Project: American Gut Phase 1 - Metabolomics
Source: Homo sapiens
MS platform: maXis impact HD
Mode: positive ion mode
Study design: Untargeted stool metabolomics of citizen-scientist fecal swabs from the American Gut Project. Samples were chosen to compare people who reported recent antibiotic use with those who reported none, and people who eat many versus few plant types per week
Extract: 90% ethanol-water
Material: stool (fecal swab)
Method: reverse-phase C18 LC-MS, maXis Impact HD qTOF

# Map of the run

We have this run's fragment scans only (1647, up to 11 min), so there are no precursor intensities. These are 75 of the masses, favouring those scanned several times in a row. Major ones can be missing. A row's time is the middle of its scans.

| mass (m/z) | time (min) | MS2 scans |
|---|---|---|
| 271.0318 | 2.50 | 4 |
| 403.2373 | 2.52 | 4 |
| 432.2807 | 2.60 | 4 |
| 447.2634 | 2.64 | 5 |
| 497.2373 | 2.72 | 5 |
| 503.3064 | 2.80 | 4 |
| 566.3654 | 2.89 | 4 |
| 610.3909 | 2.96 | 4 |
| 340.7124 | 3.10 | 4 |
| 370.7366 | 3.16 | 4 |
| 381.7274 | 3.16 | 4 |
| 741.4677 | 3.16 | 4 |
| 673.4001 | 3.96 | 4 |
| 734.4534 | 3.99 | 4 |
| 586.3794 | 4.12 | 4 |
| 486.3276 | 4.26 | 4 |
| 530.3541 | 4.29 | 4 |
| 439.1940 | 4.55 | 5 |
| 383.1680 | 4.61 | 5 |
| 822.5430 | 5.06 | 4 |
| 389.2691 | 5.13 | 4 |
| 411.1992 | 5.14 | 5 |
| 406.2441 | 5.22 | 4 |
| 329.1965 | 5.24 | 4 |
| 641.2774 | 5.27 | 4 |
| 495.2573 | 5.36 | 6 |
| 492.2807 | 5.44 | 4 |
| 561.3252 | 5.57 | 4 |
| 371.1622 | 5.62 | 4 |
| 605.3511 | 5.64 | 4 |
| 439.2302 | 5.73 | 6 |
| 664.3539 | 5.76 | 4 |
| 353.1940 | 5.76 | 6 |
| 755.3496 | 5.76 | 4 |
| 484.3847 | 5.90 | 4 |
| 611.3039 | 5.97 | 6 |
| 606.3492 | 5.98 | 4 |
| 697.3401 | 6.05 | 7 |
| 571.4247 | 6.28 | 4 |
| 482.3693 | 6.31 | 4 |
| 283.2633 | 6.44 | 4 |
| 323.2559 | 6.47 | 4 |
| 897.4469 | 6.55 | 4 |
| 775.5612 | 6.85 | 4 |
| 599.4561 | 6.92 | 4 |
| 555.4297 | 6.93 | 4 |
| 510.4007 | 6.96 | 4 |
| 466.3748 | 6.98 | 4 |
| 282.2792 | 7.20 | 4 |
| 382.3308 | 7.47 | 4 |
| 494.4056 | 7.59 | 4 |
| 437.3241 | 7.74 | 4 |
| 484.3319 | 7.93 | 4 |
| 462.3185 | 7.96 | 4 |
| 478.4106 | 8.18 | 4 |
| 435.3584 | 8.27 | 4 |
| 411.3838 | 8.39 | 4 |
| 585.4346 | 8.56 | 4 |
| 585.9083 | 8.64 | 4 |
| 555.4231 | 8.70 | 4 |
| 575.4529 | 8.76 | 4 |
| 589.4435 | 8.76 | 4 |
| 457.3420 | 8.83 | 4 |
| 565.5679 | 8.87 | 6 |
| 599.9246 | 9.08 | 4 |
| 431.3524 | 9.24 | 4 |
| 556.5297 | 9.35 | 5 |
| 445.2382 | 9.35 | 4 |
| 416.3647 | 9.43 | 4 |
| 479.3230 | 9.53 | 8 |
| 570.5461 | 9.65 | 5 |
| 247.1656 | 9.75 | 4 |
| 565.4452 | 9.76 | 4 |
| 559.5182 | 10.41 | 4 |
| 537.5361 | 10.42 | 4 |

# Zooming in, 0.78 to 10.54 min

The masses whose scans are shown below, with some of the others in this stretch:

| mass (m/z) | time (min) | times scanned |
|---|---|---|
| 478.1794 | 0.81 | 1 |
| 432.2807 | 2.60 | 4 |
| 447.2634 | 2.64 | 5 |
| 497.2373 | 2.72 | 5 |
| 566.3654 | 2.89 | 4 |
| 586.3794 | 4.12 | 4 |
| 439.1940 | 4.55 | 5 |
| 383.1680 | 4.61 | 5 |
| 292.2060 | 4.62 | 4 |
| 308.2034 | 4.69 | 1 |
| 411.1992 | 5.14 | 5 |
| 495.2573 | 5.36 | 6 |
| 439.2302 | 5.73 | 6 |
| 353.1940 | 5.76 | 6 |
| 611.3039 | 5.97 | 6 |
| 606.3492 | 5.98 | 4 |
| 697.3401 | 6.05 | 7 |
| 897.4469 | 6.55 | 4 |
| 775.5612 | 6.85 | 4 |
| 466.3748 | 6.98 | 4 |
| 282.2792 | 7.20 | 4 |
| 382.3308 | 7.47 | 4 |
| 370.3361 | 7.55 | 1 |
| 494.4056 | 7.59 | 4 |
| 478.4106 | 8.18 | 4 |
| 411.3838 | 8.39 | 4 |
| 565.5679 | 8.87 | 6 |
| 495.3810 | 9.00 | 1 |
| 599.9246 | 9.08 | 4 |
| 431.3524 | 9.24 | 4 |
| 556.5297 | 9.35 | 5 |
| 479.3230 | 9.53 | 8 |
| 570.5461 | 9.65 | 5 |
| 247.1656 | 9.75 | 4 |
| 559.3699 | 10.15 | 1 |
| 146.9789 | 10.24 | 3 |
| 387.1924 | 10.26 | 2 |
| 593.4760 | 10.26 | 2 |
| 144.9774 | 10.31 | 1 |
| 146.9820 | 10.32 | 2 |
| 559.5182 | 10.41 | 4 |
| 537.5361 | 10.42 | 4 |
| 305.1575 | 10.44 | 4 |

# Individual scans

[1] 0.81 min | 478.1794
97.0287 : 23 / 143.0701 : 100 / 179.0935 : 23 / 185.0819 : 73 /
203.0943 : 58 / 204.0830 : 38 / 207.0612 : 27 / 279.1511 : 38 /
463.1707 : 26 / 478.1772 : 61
By mass alone: 97.0287 C5H5O2+.

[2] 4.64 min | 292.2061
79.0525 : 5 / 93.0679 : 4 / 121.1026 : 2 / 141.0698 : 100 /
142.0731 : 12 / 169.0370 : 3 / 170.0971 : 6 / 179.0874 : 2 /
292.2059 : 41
Ion formula C21H26N+; adduct and structure open. Likely class: Naphthalenes. A better scan would help confirm this.
Peaks: 141.0698: C11H9+; 170.0971: C12H12N+; 292.2059: precursor

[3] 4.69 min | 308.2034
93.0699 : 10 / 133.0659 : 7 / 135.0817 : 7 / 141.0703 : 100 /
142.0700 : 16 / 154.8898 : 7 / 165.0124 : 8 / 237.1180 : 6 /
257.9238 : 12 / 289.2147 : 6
By mass alone: 93.0699 C7H9+.

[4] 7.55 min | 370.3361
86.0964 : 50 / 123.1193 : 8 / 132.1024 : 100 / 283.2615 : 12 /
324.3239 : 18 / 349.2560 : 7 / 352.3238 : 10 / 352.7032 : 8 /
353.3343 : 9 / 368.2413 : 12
Mass differences fit H2O to 352.3238. By mass alone: 132.1024 C6H14NO2+, 86.0964 C5H12N+. Commonly read as 86.0964 (leucine or isoleucine immonium), though other structures fit.

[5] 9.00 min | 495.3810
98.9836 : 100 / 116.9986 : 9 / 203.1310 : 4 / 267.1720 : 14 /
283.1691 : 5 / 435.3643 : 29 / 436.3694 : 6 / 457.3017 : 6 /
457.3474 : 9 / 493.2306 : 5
Ion formula probably C31H52NaO3+. This ion alone may not settle the call.
Peaks: 267.1720: C17H24NaO+

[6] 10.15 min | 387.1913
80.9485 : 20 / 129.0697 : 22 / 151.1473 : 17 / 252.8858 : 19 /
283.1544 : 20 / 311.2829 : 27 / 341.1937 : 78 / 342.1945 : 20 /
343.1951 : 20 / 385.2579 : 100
Ion formula probably C21H27N2O5+. A better scan would help confirm this.

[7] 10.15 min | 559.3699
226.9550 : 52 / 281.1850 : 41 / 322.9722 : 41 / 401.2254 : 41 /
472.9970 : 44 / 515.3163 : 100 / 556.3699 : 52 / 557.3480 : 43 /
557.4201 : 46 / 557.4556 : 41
No confident match or formula.

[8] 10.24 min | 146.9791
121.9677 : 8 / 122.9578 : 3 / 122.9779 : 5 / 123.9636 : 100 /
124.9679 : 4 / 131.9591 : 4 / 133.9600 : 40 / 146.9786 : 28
Reads as inorganic or metal-containing ion.

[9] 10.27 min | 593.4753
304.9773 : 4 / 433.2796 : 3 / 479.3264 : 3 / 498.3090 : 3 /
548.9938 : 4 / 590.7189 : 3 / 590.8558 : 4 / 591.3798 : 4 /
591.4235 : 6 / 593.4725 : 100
Ion formula probably C36H65O6+. A better scan would help confirm this.

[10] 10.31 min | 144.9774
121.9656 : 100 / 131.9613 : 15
Reads as inorganic or metal-containing ion.

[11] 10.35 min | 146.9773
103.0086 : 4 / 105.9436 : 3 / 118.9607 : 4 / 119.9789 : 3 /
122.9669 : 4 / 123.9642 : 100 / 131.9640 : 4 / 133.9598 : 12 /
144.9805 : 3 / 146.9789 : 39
Reads as inorganic or metal-containing ion.

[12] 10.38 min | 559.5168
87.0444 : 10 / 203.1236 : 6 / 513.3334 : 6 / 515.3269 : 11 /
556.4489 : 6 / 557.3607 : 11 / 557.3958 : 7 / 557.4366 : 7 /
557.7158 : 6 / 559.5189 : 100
Ion formula probably C34H68N2NaO2+. This ion alone may not settle the call.

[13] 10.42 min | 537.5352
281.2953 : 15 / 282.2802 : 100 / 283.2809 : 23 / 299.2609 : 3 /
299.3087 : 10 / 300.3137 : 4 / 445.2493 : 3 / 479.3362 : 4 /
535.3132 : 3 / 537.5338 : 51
Tentatively N-[2-(hexadecanoylamino)ethyl]hexadecanamide, CCCCCCCCCCCCCCCC(=O)NCCNC(=O)CCCCCCCCCCCCCCC or a related isomer (C34H68N2O2, [M+H]+). Likely class: Fatty Acyls. A better scan would help confirm this.
Peaks: 281.2953: C18H37N2+; 282.2802: C18H36NO+; 537.5338: precursor

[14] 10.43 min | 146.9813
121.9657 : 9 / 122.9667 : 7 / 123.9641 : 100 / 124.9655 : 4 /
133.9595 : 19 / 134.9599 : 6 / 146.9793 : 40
Reads as inorganic or metal-containing ion.

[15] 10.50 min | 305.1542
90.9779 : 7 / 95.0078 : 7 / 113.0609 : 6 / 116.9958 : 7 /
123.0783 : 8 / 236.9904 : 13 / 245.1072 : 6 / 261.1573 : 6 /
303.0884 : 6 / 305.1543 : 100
Ion formula probably C16H22ClN4+. A better scan would help confirm this.

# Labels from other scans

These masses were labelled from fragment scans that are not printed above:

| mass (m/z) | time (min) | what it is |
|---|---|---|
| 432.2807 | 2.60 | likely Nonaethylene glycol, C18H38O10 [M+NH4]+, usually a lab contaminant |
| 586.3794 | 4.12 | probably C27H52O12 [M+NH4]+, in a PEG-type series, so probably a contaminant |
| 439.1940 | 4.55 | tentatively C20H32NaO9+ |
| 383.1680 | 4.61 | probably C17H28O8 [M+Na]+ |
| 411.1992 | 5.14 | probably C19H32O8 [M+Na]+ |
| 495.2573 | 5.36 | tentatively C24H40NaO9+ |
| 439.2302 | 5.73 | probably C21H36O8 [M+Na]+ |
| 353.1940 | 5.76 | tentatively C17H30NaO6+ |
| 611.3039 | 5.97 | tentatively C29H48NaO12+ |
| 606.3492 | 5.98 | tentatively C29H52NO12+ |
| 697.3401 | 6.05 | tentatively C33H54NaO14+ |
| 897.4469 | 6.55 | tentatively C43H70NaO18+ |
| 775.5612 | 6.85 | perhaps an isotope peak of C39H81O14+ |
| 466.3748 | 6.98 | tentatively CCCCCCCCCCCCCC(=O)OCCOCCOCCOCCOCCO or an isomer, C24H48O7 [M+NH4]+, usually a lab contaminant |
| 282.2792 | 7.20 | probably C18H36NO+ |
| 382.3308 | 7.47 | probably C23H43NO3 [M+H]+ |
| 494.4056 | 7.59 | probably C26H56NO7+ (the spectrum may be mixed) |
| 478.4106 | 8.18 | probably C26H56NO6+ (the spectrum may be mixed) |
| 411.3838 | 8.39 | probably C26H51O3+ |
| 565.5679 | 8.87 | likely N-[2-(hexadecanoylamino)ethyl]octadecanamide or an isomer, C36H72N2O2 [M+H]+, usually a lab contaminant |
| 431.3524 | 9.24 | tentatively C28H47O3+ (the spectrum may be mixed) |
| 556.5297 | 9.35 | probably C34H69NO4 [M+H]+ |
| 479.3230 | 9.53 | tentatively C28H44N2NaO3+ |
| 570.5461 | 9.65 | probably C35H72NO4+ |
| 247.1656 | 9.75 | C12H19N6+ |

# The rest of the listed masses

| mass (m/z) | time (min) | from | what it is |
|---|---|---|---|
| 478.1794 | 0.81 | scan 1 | no label |
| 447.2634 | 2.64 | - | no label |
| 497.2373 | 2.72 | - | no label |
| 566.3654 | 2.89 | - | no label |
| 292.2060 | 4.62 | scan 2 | probably C21H26N+ |
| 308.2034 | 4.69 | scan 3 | no label |
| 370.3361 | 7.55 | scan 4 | no label |
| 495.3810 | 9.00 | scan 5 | tentatively C31H52NaO3+ |
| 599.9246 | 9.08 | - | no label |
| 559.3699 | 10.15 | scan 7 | no label |
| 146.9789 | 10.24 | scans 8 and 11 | probably an inorganic or metal-containing ion |
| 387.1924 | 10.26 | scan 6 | tentatively C21H27N2O5+ |
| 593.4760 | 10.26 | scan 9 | tentatively C36H65O6+ |
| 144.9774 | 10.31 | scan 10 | probably an inorganic or metal-containing ion |
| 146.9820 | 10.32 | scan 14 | probably an inorganic or metal-containing ion |
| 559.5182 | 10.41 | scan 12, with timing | probably [M+Na]+ of the molecule that gives 537.5361 (tentatively N-[2-(hexadecanoylamino)ethyl]hexadecanamide or an isomer), usually a lab contaminant |
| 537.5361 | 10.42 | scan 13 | tentatively N-[2-(hexadecanoylamino)ethyl]hexadecanamide or an isomer, C34H68N2O2 [M+H]+, usually a lab contaminant |
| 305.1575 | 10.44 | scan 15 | tentatively C16H22ClN4+ |

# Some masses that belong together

- At 10.42 min, 2 masses probably come from one molecule, tentatively N-[2-(hexadecanoylamino)ethyl]hexadecanamide or an isomer (C34H68N2O2), usually a lab contaminant: 537.5361 [M+H]+ and 559.5182 [M+Na]+.